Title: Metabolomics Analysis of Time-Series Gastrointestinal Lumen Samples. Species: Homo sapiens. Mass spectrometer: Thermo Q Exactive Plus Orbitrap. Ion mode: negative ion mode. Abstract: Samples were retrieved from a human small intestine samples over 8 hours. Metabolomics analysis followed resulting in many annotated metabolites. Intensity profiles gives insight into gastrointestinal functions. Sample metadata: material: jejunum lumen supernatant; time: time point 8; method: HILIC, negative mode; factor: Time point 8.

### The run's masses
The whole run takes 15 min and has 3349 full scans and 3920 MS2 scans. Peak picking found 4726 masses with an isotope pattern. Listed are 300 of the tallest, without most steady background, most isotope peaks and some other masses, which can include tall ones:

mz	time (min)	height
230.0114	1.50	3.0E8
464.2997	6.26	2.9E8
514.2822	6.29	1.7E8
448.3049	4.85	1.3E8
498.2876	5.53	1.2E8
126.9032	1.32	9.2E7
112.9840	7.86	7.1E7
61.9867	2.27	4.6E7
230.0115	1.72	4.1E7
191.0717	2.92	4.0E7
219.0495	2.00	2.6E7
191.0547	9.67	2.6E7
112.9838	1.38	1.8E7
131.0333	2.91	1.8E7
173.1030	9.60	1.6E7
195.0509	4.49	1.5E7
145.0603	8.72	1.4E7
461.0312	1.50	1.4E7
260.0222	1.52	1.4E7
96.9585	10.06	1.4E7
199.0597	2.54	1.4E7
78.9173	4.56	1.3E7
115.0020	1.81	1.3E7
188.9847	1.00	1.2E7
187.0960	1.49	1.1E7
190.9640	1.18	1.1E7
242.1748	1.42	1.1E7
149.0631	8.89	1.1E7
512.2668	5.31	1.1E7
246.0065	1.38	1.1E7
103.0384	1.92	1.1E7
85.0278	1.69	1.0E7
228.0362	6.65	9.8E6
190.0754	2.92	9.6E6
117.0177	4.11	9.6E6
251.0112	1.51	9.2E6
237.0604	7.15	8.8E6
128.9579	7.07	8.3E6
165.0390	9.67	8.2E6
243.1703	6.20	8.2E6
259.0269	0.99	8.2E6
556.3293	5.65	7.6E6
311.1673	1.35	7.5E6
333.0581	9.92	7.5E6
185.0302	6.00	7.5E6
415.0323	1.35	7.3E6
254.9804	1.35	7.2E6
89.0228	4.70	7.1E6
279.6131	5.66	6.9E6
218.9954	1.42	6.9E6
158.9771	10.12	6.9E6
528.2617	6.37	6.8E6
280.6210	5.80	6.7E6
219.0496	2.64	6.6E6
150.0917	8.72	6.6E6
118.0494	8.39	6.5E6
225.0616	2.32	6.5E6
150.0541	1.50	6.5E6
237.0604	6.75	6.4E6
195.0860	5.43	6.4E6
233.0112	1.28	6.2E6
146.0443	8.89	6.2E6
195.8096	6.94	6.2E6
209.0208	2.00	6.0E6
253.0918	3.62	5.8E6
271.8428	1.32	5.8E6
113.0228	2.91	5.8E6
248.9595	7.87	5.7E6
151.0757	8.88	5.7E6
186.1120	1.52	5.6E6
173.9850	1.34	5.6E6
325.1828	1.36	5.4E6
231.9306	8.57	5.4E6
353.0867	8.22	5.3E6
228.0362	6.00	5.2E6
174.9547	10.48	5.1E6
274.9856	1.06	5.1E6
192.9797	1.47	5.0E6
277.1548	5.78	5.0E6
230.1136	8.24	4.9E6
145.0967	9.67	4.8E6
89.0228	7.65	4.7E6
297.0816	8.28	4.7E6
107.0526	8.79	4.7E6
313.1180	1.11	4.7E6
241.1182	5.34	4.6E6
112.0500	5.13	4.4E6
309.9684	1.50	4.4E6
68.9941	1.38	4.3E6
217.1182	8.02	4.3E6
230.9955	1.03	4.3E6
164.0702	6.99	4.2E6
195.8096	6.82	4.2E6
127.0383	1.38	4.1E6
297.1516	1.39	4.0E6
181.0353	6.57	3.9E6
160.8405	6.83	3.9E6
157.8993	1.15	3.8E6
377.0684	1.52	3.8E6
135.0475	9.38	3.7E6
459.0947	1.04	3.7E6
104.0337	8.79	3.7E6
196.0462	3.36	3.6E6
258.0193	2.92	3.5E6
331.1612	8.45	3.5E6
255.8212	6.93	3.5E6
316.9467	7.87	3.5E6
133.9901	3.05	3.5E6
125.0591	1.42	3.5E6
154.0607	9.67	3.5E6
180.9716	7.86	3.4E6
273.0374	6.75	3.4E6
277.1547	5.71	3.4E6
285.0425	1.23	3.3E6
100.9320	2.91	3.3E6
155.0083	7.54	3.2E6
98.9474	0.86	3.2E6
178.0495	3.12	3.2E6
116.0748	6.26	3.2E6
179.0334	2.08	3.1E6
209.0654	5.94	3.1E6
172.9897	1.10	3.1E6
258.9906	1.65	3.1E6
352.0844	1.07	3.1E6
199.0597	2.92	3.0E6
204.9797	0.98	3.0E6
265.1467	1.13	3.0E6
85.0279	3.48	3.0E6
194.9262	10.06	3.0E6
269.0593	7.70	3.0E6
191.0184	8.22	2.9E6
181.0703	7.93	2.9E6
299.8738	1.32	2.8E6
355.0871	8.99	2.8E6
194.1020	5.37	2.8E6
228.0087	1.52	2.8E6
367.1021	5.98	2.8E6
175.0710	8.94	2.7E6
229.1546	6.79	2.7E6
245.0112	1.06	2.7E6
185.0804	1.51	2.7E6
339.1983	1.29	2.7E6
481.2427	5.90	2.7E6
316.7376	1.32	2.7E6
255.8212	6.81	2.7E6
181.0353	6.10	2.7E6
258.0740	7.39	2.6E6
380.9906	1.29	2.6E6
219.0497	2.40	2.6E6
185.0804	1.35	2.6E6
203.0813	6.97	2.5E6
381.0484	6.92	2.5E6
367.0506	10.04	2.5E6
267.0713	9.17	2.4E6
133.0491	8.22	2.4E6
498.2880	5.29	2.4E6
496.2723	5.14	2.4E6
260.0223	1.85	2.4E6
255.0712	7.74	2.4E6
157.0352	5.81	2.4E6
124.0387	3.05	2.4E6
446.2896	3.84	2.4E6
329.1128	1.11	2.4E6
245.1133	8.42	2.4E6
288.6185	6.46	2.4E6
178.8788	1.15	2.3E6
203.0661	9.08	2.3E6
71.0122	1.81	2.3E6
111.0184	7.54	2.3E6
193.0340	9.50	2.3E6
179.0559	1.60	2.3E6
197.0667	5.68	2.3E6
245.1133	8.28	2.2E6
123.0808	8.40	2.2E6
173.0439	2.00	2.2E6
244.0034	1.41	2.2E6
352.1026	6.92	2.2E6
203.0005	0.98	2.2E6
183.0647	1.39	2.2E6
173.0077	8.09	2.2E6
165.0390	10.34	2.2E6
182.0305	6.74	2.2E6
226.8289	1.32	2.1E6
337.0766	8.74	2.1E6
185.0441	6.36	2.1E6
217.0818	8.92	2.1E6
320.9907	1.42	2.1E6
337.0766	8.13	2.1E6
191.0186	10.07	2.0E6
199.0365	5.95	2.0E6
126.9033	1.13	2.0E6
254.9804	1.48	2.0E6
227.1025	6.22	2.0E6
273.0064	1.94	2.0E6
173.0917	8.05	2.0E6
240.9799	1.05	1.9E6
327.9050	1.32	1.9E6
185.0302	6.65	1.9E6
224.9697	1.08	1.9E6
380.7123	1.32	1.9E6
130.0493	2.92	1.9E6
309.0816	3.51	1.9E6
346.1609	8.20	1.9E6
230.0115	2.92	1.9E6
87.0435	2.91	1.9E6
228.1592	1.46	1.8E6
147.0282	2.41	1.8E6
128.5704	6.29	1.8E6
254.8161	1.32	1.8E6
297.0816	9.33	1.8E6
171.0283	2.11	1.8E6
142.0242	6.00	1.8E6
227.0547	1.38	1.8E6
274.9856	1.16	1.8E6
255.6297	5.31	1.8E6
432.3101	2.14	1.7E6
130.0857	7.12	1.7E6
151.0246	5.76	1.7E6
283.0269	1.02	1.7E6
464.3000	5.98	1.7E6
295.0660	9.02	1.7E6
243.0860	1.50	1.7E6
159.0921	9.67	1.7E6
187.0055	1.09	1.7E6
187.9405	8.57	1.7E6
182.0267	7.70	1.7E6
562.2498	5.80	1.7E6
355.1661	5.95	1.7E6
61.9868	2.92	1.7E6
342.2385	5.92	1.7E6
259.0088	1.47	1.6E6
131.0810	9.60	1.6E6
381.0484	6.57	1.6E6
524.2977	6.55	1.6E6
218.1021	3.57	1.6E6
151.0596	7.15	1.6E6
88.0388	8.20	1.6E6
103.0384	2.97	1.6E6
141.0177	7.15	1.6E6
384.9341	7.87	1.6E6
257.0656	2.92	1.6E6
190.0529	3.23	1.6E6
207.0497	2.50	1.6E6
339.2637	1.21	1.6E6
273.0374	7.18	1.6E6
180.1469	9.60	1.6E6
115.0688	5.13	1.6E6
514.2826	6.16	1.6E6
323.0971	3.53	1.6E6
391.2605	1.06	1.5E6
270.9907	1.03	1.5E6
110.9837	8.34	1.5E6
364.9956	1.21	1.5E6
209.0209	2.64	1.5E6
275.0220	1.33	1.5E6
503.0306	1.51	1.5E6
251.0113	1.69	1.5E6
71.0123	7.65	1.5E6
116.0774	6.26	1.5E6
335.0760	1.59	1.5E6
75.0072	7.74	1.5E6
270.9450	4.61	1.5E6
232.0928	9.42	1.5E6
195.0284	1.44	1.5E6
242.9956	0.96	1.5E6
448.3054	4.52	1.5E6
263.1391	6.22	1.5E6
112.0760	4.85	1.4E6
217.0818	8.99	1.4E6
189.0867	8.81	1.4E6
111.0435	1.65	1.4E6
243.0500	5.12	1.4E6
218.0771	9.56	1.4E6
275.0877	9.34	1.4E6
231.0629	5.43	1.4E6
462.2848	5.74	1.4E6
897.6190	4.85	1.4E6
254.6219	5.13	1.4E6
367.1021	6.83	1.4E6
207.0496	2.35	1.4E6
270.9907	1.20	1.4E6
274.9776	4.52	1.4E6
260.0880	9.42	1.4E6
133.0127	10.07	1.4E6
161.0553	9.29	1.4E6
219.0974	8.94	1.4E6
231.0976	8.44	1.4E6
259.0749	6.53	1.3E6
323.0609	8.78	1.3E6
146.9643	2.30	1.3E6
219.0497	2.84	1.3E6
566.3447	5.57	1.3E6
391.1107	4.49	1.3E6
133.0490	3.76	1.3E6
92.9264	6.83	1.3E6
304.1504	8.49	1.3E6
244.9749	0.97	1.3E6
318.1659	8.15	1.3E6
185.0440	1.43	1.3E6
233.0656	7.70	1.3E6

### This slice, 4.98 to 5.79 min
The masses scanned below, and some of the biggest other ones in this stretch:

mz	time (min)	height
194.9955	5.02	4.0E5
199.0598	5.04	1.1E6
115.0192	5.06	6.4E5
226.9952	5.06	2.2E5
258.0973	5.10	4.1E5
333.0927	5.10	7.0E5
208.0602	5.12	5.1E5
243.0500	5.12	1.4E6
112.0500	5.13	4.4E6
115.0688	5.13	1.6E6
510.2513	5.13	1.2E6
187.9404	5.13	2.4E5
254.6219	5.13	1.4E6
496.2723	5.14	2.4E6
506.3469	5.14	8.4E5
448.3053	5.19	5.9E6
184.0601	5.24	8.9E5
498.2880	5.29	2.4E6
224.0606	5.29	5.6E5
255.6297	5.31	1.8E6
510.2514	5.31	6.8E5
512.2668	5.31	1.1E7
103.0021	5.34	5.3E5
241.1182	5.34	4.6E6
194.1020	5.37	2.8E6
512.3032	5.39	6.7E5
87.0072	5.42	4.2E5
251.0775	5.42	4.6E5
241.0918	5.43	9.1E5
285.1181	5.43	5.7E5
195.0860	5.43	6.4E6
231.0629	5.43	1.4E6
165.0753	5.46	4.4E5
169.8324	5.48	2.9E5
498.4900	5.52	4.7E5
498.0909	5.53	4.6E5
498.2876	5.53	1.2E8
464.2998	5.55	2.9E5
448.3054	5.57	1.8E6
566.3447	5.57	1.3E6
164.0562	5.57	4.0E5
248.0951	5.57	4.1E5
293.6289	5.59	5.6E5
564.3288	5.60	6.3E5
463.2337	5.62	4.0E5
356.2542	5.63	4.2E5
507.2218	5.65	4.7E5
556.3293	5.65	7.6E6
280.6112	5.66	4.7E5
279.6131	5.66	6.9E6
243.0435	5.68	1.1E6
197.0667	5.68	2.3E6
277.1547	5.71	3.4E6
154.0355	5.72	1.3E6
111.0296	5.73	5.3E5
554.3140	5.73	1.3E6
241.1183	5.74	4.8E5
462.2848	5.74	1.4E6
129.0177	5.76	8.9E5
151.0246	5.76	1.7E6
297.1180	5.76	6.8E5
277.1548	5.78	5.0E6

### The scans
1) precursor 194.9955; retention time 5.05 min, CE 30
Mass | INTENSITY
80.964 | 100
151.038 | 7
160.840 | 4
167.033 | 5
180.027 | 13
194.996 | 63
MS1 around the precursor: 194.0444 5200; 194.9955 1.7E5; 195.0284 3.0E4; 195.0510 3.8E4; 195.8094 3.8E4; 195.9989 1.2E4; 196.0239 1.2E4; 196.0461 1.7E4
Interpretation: Ion formula probably C5H7O6S-. This scan alone may not settle the call.
Peak assignments:
- 194.996: precursor
- 80.964: HO3S-

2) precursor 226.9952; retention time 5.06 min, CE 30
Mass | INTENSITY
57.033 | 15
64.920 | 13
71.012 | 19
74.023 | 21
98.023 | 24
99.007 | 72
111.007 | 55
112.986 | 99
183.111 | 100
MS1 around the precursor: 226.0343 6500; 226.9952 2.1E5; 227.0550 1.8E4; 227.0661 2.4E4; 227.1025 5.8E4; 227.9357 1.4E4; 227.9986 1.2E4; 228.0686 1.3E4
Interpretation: Ion formula probably C6H8ClO7-.
Peak assignments:
- 112.986: C4HO4-
- 111.007: C5H3O3-
- 99.007: C4H3O3-
- 71.012: C3H3O2-
- 57.033: C3H5O-
Candidates for C6H8O7 [M+Cl]-, with the chance of each:
- O=C1OC(C(O)CO)C2(O)OC12O (0.08)
- 5-[(1S)-1,2-dihydroxyethyl]-3,3-dihydroxyoxolane-2,4-dione, O=C1OC(C(O)CO)C(=O)C1(O)O (0.07)
- 5-[(1S)-1,2-dihydroxyethyl]-3,4,5-trihydroxyfuran-2-one, O=C1OC(O)(C(O)CO)C(O)=C1O (0.06)
- O=C1OC(C(O)CO)C(O)=C1OO (0.06)
- O=C1OC(C(O)CO)C(O)(O)C1=O (in silico) (0.05)
- something else (0.68)

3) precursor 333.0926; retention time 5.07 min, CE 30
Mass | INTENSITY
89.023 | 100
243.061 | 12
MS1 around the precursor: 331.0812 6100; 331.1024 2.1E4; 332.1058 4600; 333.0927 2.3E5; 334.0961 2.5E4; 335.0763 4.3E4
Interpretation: Likely formula C12H18N2O9 ([M-H]-, ion C12H17N2O9-).
Peak assignments:
- 243.061: C9H11N2O6-
- 89.023: C3H5O3-

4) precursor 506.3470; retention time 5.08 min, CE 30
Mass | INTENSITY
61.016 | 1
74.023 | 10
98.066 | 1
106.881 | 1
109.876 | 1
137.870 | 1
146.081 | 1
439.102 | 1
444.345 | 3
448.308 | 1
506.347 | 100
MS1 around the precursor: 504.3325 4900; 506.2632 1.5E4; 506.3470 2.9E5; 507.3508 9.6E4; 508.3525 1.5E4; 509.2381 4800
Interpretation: Likely formula C29H49NO6 ([M-H]-, ion C29H48NO6-). Class: Steroids and steroid derivatives.
Peak assignments:
- 506.347: precursor
- 444.345: C28H46NO3-
- 146.081: C6H12NO3-
- 74.023: C2H4NO2-

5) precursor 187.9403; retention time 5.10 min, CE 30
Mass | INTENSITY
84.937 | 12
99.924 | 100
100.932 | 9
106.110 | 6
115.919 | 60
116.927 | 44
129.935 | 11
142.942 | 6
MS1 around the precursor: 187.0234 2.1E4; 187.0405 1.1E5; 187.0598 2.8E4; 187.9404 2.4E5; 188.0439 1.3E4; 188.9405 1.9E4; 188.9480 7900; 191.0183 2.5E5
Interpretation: Likely inorganic or metal-containing ion.

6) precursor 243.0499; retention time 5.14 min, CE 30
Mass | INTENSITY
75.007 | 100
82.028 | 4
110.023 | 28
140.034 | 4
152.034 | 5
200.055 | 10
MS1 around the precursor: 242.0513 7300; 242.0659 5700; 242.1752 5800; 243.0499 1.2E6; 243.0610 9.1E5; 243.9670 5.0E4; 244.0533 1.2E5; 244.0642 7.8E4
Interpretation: Fragments with one fitting formula: 75.007 C2H3O3-. Ranked ion formulas (unconfirmed): C11H7N4O3- 0.13. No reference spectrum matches.

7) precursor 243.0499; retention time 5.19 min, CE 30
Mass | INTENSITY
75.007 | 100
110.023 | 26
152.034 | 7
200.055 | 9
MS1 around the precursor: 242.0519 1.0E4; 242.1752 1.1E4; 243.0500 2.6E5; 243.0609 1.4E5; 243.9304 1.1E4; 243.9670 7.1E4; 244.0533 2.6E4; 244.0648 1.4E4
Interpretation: Fragments with one fitting formula: 75.007 C2H3O3-. Ranked ion formulas (unconfirmed): C11H7N4O3- 0.10. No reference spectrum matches.

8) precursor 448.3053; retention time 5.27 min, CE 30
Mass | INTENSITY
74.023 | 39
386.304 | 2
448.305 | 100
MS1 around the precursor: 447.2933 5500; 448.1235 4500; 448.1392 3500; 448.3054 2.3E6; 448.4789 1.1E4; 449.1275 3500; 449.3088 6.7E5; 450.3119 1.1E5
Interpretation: Ion formula C26H42NO5-; adduct and structure open. Class: Steroids and steroid derivatives.
Peak assignments:
- 448.305: precursor
- 386.304: C25H40NO2-
- 74.023: C2H4NO2-

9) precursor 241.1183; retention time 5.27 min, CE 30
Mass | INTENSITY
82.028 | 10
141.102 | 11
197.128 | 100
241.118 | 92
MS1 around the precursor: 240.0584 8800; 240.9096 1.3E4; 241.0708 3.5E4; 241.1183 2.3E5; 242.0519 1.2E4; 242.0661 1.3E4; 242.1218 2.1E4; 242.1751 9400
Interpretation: Likely formula C11H18N2O4 ([M-H]-, ion C11H17N2O4-). Class: Carboxylic acids and derivatives.
Peak assignments:
- 241.118: precursor
- 197.128: C10H17N2O2-
- 141.102: C7H13N2O-
- 82.028: C4H4NO-
Candidates for C11H18N2O4 [M-H]-, with the chance of each:
- Pyroglutamylleucine, CC(C)CC(NC(=O)C1CCC(=O)N1)C(=O)O (0.41)
- PyroglutamylIsoleucine, CCC(C)C(NC(=O)C1CCC(=O)N1)C(=O)O (0.28)
- 2-[(5-oxopyrrolidine-2-carbonyl)amino]hexanoic acid, CCCCC(NC(=O)C1CCC(=O)N1)C(=O)O (0.05)
- something else (0.26)

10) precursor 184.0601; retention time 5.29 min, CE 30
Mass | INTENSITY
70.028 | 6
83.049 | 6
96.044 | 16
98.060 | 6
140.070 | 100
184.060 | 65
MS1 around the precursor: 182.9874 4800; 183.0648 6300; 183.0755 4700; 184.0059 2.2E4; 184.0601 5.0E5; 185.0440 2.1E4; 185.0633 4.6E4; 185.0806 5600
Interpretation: Likely formula C8H11NO4 ([M-H]-, ion C8H10NO4-).
Peak assignments:
- 184.060: precursor
- 140.070: C7H10NO2-
- 98.060: C5H8NO-
- 96.044: C5H6NO-
- 83.049: C5H7O-
- 70.028: C3H4NO-

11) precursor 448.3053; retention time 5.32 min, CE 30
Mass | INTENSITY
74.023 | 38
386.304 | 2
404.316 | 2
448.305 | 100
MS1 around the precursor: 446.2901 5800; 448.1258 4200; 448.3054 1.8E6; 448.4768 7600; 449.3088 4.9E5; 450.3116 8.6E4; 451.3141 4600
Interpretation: Ion formula C26H42NO5-; adduct and structure open. Class: Steroids and steroid derivatives.
Peak assignments:
- 448.305: precursor
- 404.316: C25H42NO3-
- 386.304: C25H40NO2-
- 74.023: C2H4NO2-

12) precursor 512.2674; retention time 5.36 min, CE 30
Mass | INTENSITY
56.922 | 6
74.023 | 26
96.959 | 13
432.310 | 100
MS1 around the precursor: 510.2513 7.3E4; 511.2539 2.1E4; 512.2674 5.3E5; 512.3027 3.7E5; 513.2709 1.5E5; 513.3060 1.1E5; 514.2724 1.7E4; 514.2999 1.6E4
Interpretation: Sulfoglycolithocholic acid, CC(CCC(=O)NCC(=O)O)C1CCC2C3CCC4CC(OS(=O)(=O)O)CCC4(C)C3CCC12C; C26H43NO7S, [M-H]-. No standard was run. Class: Steroids and steroid derivatives.
Peak assignments:
- 432.310: C26H42NO4-
- 96.959: HO4S- hydrogen sulfate
- 74.023: C2H4NO2- glycinate
Candidates for C26H43NO7S [M-H]-, with the chance of each:
- Sulfoglycolithocholic acid, CC(CCC(=O)NCC(=O)O)C1CCC2C3CCC4CC(OS(=O)(=O)O)CCC4(C)C3CCC12C (0.96)
- something else (0.04)

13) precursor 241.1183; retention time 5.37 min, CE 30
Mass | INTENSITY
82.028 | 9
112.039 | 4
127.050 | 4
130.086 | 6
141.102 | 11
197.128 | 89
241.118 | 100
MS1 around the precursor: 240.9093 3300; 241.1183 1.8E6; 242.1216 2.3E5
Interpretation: Ion formula C11H17N2O4-; adduct and structure open. Class: Carboxylic acids and derivatives.
Peak assignments:
- 241.118: precursor
- 197.128: C10H17N2O2-
- 141.102: C7H13N2O-
- 130.086: C6H12NO2-
- 127.050: C5H7N2O2-
- 112.039: C5H6NO2-
- 82.028: C4H4NO-

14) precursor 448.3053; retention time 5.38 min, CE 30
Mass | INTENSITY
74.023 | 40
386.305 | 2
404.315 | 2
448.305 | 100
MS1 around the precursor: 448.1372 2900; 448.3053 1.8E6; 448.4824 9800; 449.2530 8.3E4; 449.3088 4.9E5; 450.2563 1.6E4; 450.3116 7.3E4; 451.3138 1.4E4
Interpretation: Ion formula C26H42NO5-; adduct and structure open. Class: Steroids and steroid derivatives.
Peak assignments:
- 448.305: precursor
- 404.315: C25H42NO3-
- 386.305: C25H40NO2-
- 74.023: C2H4NO2-

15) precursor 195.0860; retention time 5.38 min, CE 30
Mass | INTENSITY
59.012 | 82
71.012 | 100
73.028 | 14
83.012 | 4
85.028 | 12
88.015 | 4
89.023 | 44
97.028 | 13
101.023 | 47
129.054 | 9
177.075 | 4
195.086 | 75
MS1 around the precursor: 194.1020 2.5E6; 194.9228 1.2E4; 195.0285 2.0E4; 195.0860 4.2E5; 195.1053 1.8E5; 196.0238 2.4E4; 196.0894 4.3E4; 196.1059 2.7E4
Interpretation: Ion formula C7H15O6-; adduct and structure open.
Peak assignments:
- 195.086: precursor
- 177.075: C7H13O5-
- 129.054: C6H9O3-
- 101.023: C4H5O3-
- 97.028: C5H5O2-
- 89.023: C3H5O3-
- 85.028: C4H5O2-
- 83.012: C4H3O2-
- 73.028: C3H5O2-
- 71.012: C3H3O2-
- 59.012: C2H3O2-

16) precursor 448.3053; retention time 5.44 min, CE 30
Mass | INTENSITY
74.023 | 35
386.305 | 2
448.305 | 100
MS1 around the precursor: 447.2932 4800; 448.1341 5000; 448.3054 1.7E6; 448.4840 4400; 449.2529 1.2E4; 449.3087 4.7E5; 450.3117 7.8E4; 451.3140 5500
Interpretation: Ion formula C26H42NO5-; adduct and structure open. Class: Steroids and steroid derivatives.
Peak assignments:
- 448.305: precursor
- 386.305: C25H40NO2-
- 74.023: C2H4NO2-

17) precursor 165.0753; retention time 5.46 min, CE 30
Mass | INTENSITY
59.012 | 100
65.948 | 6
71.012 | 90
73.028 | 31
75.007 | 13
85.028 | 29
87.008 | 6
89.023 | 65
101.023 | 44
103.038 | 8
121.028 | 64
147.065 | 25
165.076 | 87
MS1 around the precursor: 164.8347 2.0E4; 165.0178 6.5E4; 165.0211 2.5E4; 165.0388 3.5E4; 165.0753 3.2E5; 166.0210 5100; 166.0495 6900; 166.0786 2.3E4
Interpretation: [M-H]- of C6H14O5, probably Fucitol, CC(O)C(O)C(O)C(O)CO. Class: Organooxygen compounds.
Peak assignments:
- 165.076: precursor
- 147.065: C6H11O4-
- 103.038: C4H7O3-
- 101.023: C4H5O3-
- 89.023: C3H5O3-
- 87.008: C3H3O3-
- 85.028: C4H5O2-
- 75.007: C2H3O3-
- 73.028: C3H5O2-
- 71.012: C3H3O2-
- 59.012: C2H3O2-
Candidates for C6H14O5 [M-H]-, with the chance of each:
- Fucitol, CC(O)C(O)C(O)C(O)CO (0.72)
- something else (0.28)

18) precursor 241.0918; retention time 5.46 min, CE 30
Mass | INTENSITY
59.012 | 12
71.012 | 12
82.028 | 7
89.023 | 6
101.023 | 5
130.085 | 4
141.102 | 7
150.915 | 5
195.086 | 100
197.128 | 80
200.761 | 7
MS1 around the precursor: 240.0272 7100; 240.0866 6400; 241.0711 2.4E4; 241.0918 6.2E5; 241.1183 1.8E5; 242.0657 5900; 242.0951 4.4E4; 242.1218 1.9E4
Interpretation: Appears at about the same time as scan 15, and together they fit one molecule, C7H16O6, as [M-H]- there and [M+HCOO]- here. That would make the ion C8H17O8-.
Peak assignments:
- 195.086: C7H15O6-
- 101.023: C4H5O3-
- 89.023: C3H5O3-
- 71.012: C3H3O2-
- 59.012: C2H3O2-

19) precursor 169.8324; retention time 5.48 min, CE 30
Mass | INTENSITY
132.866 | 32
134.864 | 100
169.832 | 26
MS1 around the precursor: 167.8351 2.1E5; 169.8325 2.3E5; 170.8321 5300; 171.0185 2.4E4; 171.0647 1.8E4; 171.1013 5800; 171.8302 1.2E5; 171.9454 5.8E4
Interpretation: Likely inorganic or metal-containing ion.

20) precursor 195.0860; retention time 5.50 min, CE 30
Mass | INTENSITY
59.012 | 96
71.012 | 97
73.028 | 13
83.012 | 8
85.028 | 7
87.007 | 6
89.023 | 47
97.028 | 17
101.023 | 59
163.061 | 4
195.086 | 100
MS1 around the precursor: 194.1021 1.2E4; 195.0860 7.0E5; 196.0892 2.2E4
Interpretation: Likely formula C7H16O6 ([M-H]-, ion C7H15O6-).
Peak assignments:
- 195.086: precursor
- 163.061: C6H11O5-
- 101.023: C4H5O3-
- 97.028: C5H5O2-
- 89.023: C3H5O3-
- 87.007: C3H3O3-
- 85.028: C4H5O2-
- 83.012: C4H3O2-
- 73.028: C3H5O2-
- 71.012: C3H3O2-
- 59.012: C2H3O2-
Candidates for C7H16O6 [M-H]-, with the chance of each:
- 5-methoxyhexane-1,2,3,4,6-pentol, COC(CO)C(O)C(O)C(O)CO (0.07)
- heptane-1,2,3,4,5,6-hexaol, CC(O)C(O)C(O)C(O)C(O)CO (0.04)
- 2-methylhexane-1,2,3,4,5,6-hexol, CC(O)(CO)C(O)C(O)C(O)CO (0.03)
- something else (0.86)

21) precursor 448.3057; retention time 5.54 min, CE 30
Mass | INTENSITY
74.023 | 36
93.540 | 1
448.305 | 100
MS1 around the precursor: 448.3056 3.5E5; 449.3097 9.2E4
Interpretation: Ion formula C26H42NO5-; adduct and structure open. Class: Steroids and steroid derivatives. This scan alone may not settle the call.
Peak assignments:
- 448.305: precursor
- 74.023: C2H4NO2-

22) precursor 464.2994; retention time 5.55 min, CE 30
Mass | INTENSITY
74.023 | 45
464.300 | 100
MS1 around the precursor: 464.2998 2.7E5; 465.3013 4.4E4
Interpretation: [M-H]- of C26H43NO6; probably glycocholic acid, CC(CCC(=O)NCC(=O)O)C1CCC2C3C(O)CC4CC(O)CCC4(C)C3CC(O)C12C or a near isomer. Class: Steroids and steroid derivatives. This scan alone may not settle the call.
Peak assignments:
- 464.300: precursor
- 74.023: C2H4NO2-

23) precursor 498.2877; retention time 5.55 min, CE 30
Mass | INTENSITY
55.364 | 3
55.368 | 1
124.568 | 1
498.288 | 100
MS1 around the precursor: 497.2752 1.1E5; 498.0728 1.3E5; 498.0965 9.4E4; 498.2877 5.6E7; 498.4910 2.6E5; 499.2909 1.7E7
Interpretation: Ion formula probably C26H44NO6S-. This scan alone may not settle the call.

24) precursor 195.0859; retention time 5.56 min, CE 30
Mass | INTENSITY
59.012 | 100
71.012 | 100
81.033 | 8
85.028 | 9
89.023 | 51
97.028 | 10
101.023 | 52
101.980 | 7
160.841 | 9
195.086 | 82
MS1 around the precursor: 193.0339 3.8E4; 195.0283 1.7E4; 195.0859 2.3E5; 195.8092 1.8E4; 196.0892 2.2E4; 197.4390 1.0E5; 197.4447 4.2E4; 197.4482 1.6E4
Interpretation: Likely formula C7H16O6 ([M-H]-, ion C7H15O6-).
Peak assignments:
- 195.086: precursor
- 101.023: C4H5O3-
- 97.028: C5H5O2-
- 89.023: C3H5O3-
- 85.028: C4H5O2-
- 81.033: C5H5O-
- 71.012: C3H3O2-
- 59.012: C2H3O2-
Candidates for C7H16O6 [M-H]-, with the chance of each:
- 5-methoxyhexane-1,2,3,4,6-pentol, COC(CO)C(O)C(O)C(O)CO (0.07)
- heptane-1,2,3,4,5,6-hexaol, CC(O)C(O)C(O)C(O)C(O)CO (0.04)
- 2-methylhexane-1,2,3,4,5,6-hexol, CC(O)(CO)C(O)C(O)C(O)CO (0.03)
- something else (0.86)

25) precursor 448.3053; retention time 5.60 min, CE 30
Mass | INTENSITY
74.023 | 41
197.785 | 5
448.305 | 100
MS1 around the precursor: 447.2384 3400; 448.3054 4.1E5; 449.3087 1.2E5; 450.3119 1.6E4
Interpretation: Ion formula C26H42NO5-; adduct and structure open. Class: Steroids and steroid derivatives.
Peak assignments:
- 448.305: precursor
- 74.023: C2H4NO2-

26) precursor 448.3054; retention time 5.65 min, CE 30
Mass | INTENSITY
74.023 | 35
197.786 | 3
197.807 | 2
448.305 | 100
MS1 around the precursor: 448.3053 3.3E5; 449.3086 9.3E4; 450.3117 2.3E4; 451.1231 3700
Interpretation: Ion formula C26H42NO5-; adduct and structure open. Class: Steroids and steroid derivatives.
Peak assignments:
- 448.305: precursor
- 74.023: C2H4NO2-

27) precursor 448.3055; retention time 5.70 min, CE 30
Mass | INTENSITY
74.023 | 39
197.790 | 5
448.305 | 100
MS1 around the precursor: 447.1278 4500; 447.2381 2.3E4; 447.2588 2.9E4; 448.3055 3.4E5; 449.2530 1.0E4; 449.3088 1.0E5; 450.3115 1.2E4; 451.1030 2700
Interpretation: Ion formula C26H42NO5-; adduct and structure open. Class: Steroids and steroid derivatives.
Peak assignments:
- 448.305: precursor
- 74.023: C2H4NO2-

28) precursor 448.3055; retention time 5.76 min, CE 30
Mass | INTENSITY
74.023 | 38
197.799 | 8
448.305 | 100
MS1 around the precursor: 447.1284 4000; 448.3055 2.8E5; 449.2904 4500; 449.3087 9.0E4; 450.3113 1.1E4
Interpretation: Ion formula C26H42NO5-; adduct and structure open. Class: Steroids and steroid derivatives.
Peak assignments:
- 448.305: precursor
- 74.023: C2H4NO2-

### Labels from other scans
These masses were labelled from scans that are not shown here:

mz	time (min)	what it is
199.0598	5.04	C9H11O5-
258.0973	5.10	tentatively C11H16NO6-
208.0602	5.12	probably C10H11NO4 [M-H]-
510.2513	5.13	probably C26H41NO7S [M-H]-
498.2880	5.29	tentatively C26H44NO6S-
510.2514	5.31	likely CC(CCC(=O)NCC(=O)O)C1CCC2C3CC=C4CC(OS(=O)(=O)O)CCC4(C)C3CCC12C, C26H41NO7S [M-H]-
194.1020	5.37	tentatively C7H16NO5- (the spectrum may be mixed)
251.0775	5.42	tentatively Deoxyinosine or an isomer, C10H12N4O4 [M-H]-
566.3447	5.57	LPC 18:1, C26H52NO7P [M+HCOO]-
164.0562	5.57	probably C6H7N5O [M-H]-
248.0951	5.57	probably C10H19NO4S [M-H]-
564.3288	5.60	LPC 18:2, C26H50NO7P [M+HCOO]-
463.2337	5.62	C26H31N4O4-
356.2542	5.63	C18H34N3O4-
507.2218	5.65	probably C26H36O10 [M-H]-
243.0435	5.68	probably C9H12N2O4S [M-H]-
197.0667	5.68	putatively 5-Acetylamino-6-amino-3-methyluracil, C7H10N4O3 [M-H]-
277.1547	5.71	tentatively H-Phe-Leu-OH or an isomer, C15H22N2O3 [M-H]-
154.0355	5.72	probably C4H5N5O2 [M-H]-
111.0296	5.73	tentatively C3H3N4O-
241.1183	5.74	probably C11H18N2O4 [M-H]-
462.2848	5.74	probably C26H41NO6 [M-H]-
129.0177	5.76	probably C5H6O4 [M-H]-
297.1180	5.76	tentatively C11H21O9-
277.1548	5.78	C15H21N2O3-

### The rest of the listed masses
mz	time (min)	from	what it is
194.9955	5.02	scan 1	tentatively C5H7O6S-
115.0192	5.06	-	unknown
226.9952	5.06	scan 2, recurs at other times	tentatively C6H8ClO7- (perhaps background, or a peak's tail)
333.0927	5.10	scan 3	probably C12H18N2O9 [M-H]-
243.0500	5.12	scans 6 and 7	unknown
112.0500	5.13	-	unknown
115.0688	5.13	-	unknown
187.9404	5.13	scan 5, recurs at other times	probably an inorganic or metal-containing ion (perhaps background, or a peak's tail)
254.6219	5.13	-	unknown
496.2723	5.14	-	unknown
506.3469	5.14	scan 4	probably C29H49NO6 [M-H]-
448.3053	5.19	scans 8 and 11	C26H42NO5-
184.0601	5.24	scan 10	probably C8H11NO4 [M-H]-
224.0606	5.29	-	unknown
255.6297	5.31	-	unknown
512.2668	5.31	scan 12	Sulfoglycolithocholic acid, C26H43NO7S [M-H]-
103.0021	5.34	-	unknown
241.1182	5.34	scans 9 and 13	probably C11H18N2O4 [M-H]-
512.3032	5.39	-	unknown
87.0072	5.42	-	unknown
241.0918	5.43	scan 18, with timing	probably [M+HCOO]- of the molecule that gives 195.0860 (C7H16O6)
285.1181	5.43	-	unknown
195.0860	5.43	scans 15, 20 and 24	probably C7H16O6 [M-H]-
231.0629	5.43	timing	probably [M+Cl]- of the molecule that gives 195.0860 (C7H16O6)
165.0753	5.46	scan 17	likely Fucitol, C6H14O5 [M-H]-
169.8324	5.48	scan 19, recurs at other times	probably an inorganic or metal-containing ion (perhaps background, or a peak's tail)
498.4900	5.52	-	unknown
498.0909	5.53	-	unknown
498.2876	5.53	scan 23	tentatively C26H44NO6S-
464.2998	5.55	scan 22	likely glycocholic acid or an isomer, C26H43NO6 [M-H]-
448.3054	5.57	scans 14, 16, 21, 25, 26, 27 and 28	C26H42NO5-
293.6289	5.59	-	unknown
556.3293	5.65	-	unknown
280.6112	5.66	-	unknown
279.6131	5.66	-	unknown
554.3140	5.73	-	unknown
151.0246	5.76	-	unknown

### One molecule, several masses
- At 5.43 min, 3 masses probably come from one molecule, C7H16O6: 195.0860 [M-H]-, 241.0918 [M+HCOO]- and 231.0629 [M+Cl]-.